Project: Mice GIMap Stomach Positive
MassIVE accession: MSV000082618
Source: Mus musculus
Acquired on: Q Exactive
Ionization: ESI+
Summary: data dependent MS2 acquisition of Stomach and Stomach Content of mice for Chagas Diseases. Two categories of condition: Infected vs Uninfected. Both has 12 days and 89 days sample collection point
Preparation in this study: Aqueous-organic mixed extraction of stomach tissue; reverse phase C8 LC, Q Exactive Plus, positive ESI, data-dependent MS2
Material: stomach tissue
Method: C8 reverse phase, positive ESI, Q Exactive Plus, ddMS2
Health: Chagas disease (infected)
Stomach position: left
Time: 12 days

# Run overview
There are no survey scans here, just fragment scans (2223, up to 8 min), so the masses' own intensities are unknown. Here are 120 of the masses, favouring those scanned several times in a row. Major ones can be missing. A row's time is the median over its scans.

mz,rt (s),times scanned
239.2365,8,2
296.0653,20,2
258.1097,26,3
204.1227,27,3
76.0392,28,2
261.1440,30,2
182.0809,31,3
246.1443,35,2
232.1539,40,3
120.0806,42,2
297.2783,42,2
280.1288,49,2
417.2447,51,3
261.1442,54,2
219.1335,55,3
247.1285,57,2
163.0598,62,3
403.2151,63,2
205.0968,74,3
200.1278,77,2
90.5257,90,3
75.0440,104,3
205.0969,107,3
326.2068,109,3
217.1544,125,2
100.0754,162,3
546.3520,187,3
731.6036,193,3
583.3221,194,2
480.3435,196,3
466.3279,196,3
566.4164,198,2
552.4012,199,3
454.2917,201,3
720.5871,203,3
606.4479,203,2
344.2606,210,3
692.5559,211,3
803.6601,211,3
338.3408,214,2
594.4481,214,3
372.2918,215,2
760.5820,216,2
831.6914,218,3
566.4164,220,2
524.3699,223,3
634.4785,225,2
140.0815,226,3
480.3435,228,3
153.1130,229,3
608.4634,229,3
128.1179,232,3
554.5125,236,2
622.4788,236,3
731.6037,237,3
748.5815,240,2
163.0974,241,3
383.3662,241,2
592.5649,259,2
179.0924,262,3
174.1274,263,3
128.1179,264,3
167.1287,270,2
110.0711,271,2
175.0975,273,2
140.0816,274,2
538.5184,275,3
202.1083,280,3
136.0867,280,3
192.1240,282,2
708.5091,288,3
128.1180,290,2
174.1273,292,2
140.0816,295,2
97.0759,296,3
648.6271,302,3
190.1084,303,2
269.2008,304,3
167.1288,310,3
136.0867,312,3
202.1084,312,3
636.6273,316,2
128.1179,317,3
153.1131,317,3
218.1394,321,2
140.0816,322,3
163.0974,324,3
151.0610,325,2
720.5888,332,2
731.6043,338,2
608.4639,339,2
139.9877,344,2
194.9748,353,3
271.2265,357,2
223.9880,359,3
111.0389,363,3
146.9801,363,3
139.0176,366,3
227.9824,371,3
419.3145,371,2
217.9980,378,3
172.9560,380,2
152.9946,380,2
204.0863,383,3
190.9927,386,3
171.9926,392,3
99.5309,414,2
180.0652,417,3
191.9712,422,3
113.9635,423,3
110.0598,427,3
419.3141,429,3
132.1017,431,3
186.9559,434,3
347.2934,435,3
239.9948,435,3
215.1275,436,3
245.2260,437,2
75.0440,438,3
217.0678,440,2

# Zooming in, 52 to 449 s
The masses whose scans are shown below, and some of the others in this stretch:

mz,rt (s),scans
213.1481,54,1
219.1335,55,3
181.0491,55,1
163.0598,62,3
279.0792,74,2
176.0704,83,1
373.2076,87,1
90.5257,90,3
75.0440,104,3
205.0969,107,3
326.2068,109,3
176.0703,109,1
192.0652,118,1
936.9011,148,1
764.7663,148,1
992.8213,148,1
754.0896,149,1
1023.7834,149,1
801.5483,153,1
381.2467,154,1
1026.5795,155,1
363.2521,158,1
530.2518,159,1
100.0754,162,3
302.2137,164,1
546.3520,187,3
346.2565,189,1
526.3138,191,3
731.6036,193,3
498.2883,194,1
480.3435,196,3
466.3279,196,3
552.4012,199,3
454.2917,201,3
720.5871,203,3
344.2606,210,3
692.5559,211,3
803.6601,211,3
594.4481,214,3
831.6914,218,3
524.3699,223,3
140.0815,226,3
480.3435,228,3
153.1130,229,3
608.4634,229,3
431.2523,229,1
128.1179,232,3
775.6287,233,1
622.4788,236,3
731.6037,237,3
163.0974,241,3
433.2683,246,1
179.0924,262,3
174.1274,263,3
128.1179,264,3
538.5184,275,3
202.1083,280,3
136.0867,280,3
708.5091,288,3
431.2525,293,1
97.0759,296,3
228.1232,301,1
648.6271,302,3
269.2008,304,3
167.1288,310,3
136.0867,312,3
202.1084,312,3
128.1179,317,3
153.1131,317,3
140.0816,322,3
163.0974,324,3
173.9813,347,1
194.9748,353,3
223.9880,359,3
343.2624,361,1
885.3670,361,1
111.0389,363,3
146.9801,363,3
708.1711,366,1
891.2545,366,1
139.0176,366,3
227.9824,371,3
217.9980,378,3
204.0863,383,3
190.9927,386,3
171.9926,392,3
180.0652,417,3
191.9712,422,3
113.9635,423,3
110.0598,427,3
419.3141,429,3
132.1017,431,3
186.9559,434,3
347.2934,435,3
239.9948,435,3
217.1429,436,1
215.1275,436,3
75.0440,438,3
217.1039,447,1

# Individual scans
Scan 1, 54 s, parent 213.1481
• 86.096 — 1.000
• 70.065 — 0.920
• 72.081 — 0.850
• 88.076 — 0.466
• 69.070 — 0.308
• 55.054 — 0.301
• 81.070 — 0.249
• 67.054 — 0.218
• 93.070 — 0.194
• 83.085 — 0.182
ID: Low-mass fragments fit 93.070 C7H9+, 83.085 C6H11+, 81.070 C6H9+, 69.070 C5H9+, 67.054 C5H7+, 55.054 C4H7+.

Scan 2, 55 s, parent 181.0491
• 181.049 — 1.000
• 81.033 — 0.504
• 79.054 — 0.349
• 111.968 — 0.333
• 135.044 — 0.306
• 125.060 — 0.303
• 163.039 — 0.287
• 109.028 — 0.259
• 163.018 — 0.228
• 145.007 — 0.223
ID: Precursor loses H2O to 163.039, CH2O2 to 135.044. Low-mass fragments fit 125.060 C7H9O2+, 109.028 C6H5O2+, 81.033 C5H5O+, 79.054 C6H7+.

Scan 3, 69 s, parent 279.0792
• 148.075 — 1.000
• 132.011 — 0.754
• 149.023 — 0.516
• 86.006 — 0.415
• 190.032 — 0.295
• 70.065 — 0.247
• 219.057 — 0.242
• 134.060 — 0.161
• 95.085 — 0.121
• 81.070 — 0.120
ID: [M+H]+ of C13H14N2O3S, probably O=C(O)C1CSC(Cc2c[nH]c3ccc(O)cc23)N1. (p = 0.71). Likely class: Carboxylic acids and derivatives.
Fragment ions: 70.065 C4H8N+; 81.070 C6H9+; 86.006 C3H4NS+; 95.085 C7H11+; 132.011 C4H6NO2S+ from *C1NC(C(=O)O)CS1; 134.060 C8H8NO+ from *c1c[nH]c2ccc(O)cc12; 148.075 C9H10NO+ from *Cc1c[nH]c2ccc(O)cc12; 149.023 C8H5O3+; 190.032 C10H8NOS+
Ranked candidates for C13H14N2O3S [M+H]+: O=C(O)C1CSC(Cc2c[nH]c3ccc(O)cc23)N1 0.71; none of these 0.29

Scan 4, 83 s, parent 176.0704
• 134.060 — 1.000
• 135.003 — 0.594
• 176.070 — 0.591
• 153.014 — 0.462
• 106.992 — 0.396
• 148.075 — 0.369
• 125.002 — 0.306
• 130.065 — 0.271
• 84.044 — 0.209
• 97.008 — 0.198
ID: Ion C10H10NO2+, likely [M+H]+ of C10H9NO2; structure open.

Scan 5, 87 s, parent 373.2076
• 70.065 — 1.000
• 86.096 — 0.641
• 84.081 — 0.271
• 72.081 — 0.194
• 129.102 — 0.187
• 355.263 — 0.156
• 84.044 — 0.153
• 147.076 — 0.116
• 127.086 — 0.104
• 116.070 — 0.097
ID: Tentative formulas, best first: C16H29N4O6+ 0.90. If right, neutral C16H28N4O6, [M+H]+. Assuming C16H29N4O6+: assigned product ions: 147.076 C5H11N2O3+, 129.102 C6H13N2O+, 127.086 C6H11N2O+, 116.070 C5H10NO2+, 86.096 C5H12N+, 84.081 C5H10N+, 84.044 C4H6NO+, 72.081 C4H10N+, 70.065 C4H8N+.

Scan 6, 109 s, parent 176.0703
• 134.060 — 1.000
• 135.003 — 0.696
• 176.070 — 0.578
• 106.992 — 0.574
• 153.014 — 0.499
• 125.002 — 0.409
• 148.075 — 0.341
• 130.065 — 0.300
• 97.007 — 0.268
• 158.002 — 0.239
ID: Ion C10H10NO2+, likely [M+H]+ of C10H9NO2; structure open.

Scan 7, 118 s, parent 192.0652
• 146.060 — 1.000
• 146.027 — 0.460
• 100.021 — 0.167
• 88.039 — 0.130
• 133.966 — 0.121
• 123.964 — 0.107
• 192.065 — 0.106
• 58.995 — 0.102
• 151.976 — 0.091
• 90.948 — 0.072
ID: [M+H]+ of C10H9NO3; probably 5-hydroxyindole-3-acetic acid, O=C(O)Cc1c[nH]c2ccc(O)cc12 or a near isomer. (p = 0.71). Likely class: Indoles and derivatives.
Fragment ions: 88.039 C3H6NO2+; 146.060 C9H8NO+; 192.065 C10H10NO3+ precursor
Ranked candidates for C10H9NO3 [M+H]+: 5-hydroxyindole-3-acetic acid, O=C(O)Cc1c[nH]c2ccc(O)cc12 0.18; (2-oxo-2,3-dihydro-1H-indol-3-yl)acetic acid, O=C(O)CC1C(O)=Nc2ccccc21 0.07; none of these 0.75

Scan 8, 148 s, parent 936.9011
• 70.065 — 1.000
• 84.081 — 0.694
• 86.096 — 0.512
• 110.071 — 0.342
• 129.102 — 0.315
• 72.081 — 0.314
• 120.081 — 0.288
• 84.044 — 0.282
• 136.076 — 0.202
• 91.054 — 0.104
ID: Low-mass fragments fit 136.076 C8H10NO+, 129.102 C6H13N2O+, 120.081 C8H10N+, 110.071 C5H8N3+, 91.054 C7H7+, 86.096 C5H12N+, 84.081 C5H10N+, 84.044 C4H6NO+, 72.081 C4H10N+, 70.065 C4H8N+. Often a marker: 136.076 (tyrosine immonium), 120.081 (phenylalanine immonium), 110.071 (histidine immonium); isomers are possible.

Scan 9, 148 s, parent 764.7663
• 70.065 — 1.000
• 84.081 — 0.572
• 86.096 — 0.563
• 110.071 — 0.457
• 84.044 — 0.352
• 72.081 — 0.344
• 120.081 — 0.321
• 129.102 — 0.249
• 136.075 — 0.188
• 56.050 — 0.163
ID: Low-mass fragments fit 136.075 C8H10NO+, 129.102 C6H13N2O+, 120.081 C8H10N+, 110.071 C5H8N3+, 86.096 C5H12N+, 84.081 C5H10N+, 84.044 C4H6NO+, 72.081 C4H10N+, 70.065 C4H8N+, 56.050 C3H6N+. Often a marker: 136.075 (tyrosine immonium), 120.081 (phenylalanine immonium), 110.071 (histidine immonium); isomers are possible.

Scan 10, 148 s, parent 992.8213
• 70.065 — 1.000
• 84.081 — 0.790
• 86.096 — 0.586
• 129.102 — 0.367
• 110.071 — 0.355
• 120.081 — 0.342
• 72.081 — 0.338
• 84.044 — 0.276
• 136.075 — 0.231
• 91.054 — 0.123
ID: Low-mass fragments fit 136.075 C8H10NO+, 129.102 C6H13N2O+, 120.081 C8H10N+, 110.071 C5H8N3+, 91.054 C7H7+, 86.096 C5H12N+, 84.081 C5H10N+, 84.044 C4H6NO+, 72.081 C4H10N+, 70.065 C4H8N+. Often a marker: 136.075 (tyrosine immonium), 120.081 (phenylalanine immonium), 110.071 (histidine immonium); isomers are possible.

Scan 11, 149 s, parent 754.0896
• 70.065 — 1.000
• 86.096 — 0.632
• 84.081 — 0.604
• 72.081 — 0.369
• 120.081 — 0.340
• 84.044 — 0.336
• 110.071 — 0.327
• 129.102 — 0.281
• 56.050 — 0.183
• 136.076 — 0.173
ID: Low-mass fragments fit 136.076 C8H10NO+, 129.102 C6H13N2O+, 120.081 C8H10N+, 110.071 C5H8N3+, 86.096 C5H12N+, 84.081 C5H10N+, 84.044 C4H6NO+, 72.081 C4H10N+, 70.065 C4H8N+, 56.050 C3H6N+. Often a marker: 136.076 (tyrosine immonium), 120.081 (phenylalanine immonium), 110.071 (histidine immonium); isomers are possible.

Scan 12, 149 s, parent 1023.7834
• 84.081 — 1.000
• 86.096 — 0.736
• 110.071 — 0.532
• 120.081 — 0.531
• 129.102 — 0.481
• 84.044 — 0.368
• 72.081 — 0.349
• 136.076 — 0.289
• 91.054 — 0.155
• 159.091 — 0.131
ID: Low-mass fragments fit 159.091 C10H11N2+, 136.076 C8H10NO+, 129.102 C6H13N2O+, 120.081 C8H10N+, 110.071 C5H8N3+, 91.054 C7H7+, 86.096 C5H12N+, 84.081 C5H10N+, 84.044 C4H6NO+, 72.081 C4H10N+. Often a marker: 136.076 (tyrosine immonium), 120.081 (phenylalanine immonium), 110.071 (histidine immonium); isomers are possible.

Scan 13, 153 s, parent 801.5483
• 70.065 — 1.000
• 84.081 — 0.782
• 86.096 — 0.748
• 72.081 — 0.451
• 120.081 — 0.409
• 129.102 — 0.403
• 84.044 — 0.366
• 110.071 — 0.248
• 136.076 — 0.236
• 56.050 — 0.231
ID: Low-mass fragments fit 136.076 C8H10NO+, 129.102 C6H13N2O+, 120.081 C8H10N+, 110.071 C5H8N3+, 86.096 C5H12N+, 84.081 C5H10N+, 84.044 C4H6NO+, 72.081 C4H10N+, 70.065 C4H8N+, 56.050 C3H6N+. Often a marker: 136.076 (tyrosine immonium), 120.081 (phenylalanine immonium), 110.071 (histidine immonium); isomers are possible.

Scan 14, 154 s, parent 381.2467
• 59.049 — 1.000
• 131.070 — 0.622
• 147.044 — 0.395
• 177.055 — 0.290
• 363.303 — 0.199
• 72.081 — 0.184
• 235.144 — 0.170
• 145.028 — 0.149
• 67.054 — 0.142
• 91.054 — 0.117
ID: Best ion formula, uncertain: C18H37O8+. (p = 0.55).
Fragment ions: 59.049 C3H7O+; 67.054 C5H7+; 91.054 C7H7+; 131.070 C6H11O3+; 145.028 C9H5O2+; 147.044 C9H7O2+; 177.055 C10H9O3+
Ranked candidates for C18H36O8 [M+H]+: CC(O)COC(C)COC(C)COC(C)C(=O)OC(C)COC(C)CO 0.12; CC(O)COC(C)COC(C)COC(C)COC(C)COC(C)C(=O)O (in silico) 0.08; none of these 0.80

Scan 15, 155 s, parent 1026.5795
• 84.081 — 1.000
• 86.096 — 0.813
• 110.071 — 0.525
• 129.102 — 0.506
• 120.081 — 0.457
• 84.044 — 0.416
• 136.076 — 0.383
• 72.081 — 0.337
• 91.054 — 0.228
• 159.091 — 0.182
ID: Low-mass fragments fit 159.091 C10H11N2+, 136.076 C8H10NO+, 129.102 C6H13N2O+, 120.081 C8H10N+, 110.071 C5H8N3+, 91.054 C7H7+, 86.096 C5H12N+, 84.081 C5H10N+, 84.044 C4H6NO+, 72.081 C4H10N+. Often a marker: 159.091 (tryptophan immonium), 136.076 (tyrosine immonium), 120.081 (phenylalanine immonium); isomers are possible.

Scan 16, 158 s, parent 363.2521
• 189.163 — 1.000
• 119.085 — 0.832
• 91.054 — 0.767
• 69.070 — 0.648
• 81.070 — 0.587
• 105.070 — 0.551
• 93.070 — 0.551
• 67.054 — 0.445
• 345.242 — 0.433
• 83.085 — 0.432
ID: Precursor loses H2O to 345.242. Low-mass fragments fit 119.085 C9H11+, 105.070 C8H9+, 93.070 C7H9+, 91.054 C7H7+, 83.085 C6H11+, 81.070 C6H9+, 69.070 C5H9+, 67.054 C5H7+. Often a marker: 91.054 (benzyl or tropylium); isomers are possible.

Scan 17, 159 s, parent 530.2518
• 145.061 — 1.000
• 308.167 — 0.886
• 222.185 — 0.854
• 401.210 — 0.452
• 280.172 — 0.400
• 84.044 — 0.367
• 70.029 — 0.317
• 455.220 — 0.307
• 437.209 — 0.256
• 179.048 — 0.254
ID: Tentative formulas, best first: C24H40N3O8S+ 0.69. If right, neutral C24H39N3O8S, [M+H]+. Assuming C24H40N3O8S+: fragment formulas: 455.220 C22H35N2O6S+, 437.209 C22H33N2O5S+, 401.210 C19H33N2O5S+, 308.167 C17H26NO2S+, 280.172 C16H26NOS+, 222.185 C14H24NO+, 145.061 C5H9N2O3+, 84.044 C4H6NO+, 70.029 C3H4NO+. Precursor loses C2H5NO2 to 455.220, C5H7NO3 to 401.210.

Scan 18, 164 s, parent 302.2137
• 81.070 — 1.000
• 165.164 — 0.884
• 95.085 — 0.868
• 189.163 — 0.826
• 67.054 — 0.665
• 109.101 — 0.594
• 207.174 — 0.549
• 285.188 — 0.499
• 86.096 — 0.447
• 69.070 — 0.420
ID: Best ion formula, uncertain: C16H32NO2S+. (p = 0.81).
Fragment ions: 67.054 C5H7+; 69.070 C5H9+; 81.070 C6H9+; 86.096 C5H12N+; 95.085 C7H11+; 109.101 C8H13+; 165.164 C12H21+; 189.163 C14H21+; 207.174 C14H23O+; 285.188 C16H29O2S+

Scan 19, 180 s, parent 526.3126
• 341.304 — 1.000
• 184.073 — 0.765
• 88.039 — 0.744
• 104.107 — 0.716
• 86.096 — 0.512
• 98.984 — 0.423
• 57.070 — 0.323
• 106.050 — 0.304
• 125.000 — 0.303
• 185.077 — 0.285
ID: A weak lead: LPS 18:0, C24H48NO9P, [M+H]+. (p = 0.54).
Fragment ions: 57.070 C4H9+; 86.096 C5H12N+; 88.039 C3H6NO2+; 98.984 H4O4P+; 104.107 C5H14NO+; 106.050 C3H8NO3+; 125.000 C2H6O4P+; 184.073 C5H15NO4P+; 341.304 C21H41O3+

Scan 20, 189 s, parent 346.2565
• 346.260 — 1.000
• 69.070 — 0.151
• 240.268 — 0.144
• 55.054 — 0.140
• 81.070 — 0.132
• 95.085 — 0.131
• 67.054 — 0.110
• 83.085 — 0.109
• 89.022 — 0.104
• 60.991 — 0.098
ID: Low-mass fragments fit 95.085 C7H11+, 83.085 C6H11+, 81.070 C6H9+, 69.070 C5H9+, 67.054 C5H7+, 55.054 C4H7+.

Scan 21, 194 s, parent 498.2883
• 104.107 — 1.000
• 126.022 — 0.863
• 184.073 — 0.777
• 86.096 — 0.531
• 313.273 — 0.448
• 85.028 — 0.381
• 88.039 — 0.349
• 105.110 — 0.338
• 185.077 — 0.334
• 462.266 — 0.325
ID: Precursor loses 2 H2O to 462.266. Low-mass fragments fit 104.107 C5H14NO+, 88.039 C3H6NO2+, 86.096 C5H12N+, 85.028 C4H5O2+. Often a marker: 104.107 (choline); isomers are possible.

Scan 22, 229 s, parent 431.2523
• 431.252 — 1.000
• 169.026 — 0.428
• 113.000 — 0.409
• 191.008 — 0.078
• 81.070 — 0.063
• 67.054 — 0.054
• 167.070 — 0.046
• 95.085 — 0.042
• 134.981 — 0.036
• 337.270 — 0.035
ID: Best ion formula, uncertain: C20H41NaO6P+. A better scan would help confirm this. (p = 0.76).
Fragment ions: 67.054 C5H7+; 81.070 C6H9+; 95.085 C7H11+; 134.981 CH5NaO4P+; 167.070 C9H11O3+; 191.008 C4H9NaO5P+; 337.270 C19H38NaO3+; 431.252 C20H41NaO6P+ precursor
Ranked candidates for C20H41O6P [M+Na]+: CCCCCCCCCCCCCCCC1OCC(COP(=O)(O)OC)O1 (in silico) 0.12; none of these 0.88

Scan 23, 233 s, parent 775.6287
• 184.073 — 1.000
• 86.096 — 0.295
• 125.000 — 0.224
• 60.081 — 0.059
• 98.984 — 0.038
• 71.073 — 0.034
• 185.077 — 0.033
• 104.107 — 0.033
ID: Probably SM 38:1;O3, C43H88N2O7P, as [M]+. (p = 0.83).
Fragment ions: 60.081 C3H10N+; 86.096 C5H12N+; 125.000 C2H6O4P+; 184.073 C5H15NO4P+

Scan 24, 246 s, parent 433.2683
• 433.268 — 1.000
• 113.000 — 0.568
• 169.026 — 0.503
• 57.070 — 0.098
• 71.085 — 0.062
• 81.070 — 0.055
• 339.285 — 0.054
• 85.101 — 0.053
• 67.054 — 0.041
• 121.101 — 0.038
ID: Ion C20H43NaO6P+, likely [M+Na]+ of C20H43O6P; structure open. This ion alone may not settle the call. (p = 0.78).
Fragment ions: 57.070 C4H9+; 67.054 C5H7+; 71.085 C5H11+; 81.070 C6H9+; 85.101 C6H13+; 121.101 C9H13+; 433.268 C20H43NaO6P+ precursor

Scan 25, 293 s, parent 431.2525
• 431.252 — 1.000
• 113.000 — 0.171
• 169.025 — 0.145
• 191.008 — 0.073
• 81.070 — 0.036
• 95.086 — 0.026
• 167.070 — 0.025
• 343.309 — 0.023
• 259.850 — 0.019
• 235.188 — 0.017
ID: Best ion formula, uncertain: C20H41NaO6P+. (p = 0.78).
Fragment ions: 81.070 C6H9+; 95.086 C7H11+; 167.070 C9H11O3+; 191.008 C4H9NaO5P+; 431.252 C20H41NaO6P+ precursor
Ranked candidates for C20H41O6P [M+Na]+: CCCCCCCCCCCCCCCC1OCC(COP(=O)(O)OC)O1 (in silico) 0.17; none of these 0.83

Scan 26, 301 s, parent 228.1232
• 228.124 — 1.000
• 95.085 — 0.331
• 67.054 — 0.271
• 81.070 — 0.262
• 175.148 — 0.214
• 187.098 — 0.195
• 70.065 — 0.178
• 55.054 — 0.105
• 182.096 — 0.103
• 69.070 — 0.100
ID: Tentative formulas, best first: C11H18NO4+ 0.11. Low-mass fragments fit 95.085 C7H11+, 81.070 C6H9+, 70.065 C4H8N+, 69.070 C5H9+, 67.054 C5H7+, 55.054 C4H7+. Often a marker: 70.065 (proline immonium); isomers are possible.

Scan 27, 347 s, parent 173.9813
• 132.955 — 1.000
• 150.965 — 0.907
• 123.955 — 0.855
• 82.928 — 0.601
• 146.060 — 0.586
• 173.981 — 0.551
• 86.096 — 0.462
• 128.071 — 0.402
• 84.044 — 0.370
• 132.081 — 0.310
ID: Unknown.

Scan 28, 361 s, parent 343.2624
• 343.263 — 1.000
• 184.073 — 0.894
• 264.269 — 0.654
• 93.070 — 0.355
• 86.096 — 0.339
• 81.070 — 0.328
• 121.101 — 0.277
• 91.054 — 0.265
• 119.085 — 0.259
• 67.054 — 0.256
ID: Low-mass fragments fit 121.101 C9H13+, 119.085 C9H11+, 93.070 C7H9+, 91.054 C7H7+, 86.096 C5H12N+, 81.070 C6H9+, 67.054 C5H7+. Often a marker: 91.054 (benzyl or tropylium); isomers are possible.

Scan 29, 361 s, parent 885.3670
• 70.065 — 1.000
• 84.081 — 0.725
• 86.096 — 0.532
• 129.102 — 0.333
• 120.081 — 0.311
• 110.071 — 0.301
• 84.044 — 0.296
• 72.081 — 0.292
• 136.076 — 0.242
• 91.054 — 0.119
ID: Low-mass fragments fit 136.076 C8H10NO+, 129.102 C6H13N2O+, 120.081 C8H10N+, 110.071 C5H8N3+, 91.054 C7H7+, 86.096 C5H12N+, 84.081 C5H10N+, 84.044 C4H6NO+, 72.081 C4H10N+, 70.065 C4H8N+. Often a marker: 136.076 (tyrosine immonium), 120.081 (phenylalanine immonium), 110.071 (histidine immonium); isomers are possible.

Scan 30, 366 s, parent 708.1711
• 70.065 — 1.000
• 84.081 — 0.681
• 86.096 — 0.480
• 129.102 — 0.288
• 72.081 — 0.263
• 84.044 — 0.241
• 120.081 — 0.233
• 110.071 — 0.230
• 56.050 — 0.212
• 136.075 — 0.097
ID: Tentative formulas, best first: C26H34N3O20+ 0.23. Low-mass fragments fit 136.075 C8H10NO+, 129.102 C6H13N2O+, 120.081 C8H10N+, 110.071 C5H8N3+, 86.096 C5H12N+, 84.081 C5H10N+, 84.044 C4H6NO+, 72.081 C4H10N+, 70.065 C4H8N+, 56.050 C3H6N+. Often a marker: 120.081 (phenylalanine immonium), 110.071 (histidine immonium), 86.096 (leucine or isoleucine immonium); isomers are possible.

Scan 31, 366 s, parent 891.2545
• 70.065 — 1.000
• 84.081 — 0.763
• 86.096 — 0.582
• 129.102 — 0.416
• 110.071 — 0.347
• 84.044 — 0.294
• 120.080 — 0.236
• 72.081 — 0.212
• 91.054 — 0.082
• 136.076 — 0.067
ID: Low-mass fragments fit 136.076 C8H10NO+, 129.102 C6H13N2O+, 120.080 C8H10N+, 110.071 C5H8N3+, 91.054 C7H7+, 86.096 C5H12N+, 84.081 C5H10N+, 84.044 C4H6NO+, 72.081 C4H10N+, 70.065 C4H8N+. Often a marker: 120.080 (phenylalanine immonium), 110.071 (histidine immonium), 86.096 (leucine or isoleucine immonium); isomers are possible.

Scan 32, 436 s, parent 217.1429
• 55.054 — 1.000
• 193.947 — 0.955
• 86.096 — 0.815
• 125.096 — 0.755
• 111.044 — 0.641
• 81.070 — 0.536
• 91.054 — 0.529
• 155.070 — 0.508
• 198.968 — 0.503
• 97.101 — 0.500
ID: Low-mass fragments fit 125.096 C8H13O+, 97.101 C7H13+, 86.096 C5H12N+, 81.070 C6H9+, 55.054 C4H7+. Often a marker: 86.096 (leucine or isoleucine immonium); isomers are possible.

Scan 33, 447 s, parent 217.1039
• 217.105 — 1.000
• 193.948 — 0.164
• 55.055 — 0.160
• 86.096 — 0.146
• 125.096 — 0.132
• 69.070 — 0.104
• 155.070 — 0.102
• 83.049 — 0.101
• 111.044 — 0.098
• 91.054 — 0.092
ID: Low-mass fragments fit 91.054 C7H7+, 86.096 C5H12N+, 55.055 C4H7+. Often a marker: 91.054 (benzyl or tropylium), 86.096 (leucine or isoleucine immonium); isomers are possible.

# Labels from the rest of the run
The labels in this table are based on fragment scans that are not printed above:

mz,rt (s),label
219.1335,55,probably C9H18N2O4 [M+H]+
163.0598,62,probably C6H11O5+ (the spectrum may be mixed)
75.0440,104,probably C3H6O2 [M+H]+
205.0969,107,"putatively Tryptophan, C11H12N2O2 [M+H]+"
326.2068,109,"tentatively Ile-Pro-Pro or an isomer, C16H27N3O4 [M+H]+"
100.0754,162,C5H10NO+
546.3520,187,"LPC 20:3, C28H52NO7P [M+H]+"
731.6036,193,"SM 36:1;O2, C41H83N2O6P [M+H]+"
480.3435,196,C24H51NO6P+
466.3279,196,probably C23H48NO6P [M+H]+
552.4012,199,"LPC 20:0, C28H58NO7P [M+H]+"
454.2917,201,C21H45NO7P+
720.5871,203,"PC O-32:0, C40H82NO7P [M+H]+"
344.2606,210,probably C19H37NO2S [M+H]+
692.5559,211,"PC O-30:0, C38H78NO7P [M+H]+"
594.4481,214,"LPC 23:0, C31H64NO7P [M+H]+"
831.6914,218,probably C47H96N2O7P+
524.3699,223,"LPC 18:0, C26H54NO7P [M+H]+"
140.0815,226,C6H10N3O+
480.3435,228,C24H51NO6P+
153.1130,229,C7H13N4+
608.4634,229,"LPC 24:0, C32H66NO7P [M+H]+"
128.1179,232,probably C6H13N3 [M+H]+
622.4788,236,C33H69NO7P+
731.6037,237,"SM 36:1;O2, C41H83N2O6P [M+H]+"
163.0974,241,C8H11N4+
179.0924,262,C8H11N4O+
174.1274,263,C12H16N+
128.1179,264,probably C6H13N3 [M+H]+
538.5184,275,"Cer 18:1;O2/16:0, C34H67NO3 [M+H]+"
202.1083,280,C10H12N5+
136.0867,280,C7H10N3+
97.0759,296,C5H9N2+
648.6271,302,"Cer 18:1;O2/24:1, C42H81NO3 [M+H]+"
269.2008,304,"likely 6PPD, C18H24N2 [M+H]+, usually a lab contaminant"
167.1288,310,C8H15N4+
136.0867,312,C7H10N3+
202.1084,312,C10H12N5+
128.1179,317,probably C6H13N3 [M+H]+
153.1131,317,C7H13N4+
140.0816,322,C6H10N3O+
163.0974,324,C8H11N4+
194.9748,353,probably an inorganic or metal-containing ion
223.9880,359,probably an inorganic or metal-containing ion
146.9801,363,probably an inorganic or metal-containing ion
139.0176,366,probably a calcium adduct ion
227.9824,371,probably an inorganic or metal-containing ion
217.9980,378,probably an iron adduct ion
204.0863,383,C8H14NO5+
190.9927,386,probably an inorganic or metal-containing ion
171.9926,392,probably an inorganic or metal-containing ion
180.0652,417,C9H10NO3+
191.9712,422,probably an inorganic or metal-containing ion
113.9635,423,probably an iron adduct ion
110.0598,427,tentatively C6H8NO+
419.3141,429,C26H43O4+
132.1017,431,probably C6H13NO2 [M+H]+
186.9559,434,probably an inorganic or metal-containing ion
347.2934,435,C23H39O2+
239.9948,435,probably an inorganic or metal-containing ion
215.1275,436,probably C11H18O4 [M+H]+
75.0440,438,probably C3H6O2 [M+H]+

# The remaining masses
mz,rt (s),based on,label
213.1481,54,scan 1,unknown
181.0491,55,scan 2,unknown
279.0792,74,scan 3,"likely O=C(O)C1CSC(Cc2c[nH]c3ccc(O)cc23)N1, C13H14N2O3S [M+H]+"
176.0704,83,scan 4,probably C10H9NO2 [M+H]+
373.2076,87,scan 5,unknown
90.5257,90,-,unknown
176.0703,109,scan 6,probably C10H9NO2 [M+H]+
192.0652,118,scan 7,"likely 5-hydroxyindole-3-acetic acid or an isomer, C10H9NO3 [M+H]+"
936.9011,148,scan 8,unknown
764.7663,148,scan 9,unknown
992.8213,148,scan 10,unknown
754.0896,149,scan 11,unknown
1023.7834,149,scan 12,unknown
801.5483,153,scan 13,unknown
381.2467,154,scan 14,tentatively C18H37O8+
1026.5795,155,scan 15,unknown
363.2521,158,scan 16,unknown
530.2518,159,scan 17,unknown
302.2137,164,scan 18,tentatively C16H32NO2S+
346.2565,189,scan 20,unknown
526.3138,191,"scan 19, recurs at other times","tentatively LPS 18:0, C24H48NO9P [M+H]+ (perhaps background, or a peak's tail)"
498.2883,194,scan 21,unknown
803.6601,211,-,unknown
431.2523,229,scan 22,tentatively C20H41NaO6P+
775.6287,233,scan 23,"likely SM 38:1;O3, C43H88N2O7P [M]+"
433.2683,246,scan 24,probably C20H43O6P [M+Na]+
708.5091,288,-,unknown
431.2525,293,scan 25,tentatively C20H41NaO6P+
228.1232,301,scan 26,unknown
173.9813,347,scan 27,unknown
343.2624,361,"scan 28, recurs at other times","unknown (perhaps background, or a peak's tail)"
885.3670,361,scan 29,unknown
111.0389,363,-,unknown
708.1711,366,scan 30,unknown
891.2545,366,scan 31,unknown
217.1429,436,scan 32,unknown
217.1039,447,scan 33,unknown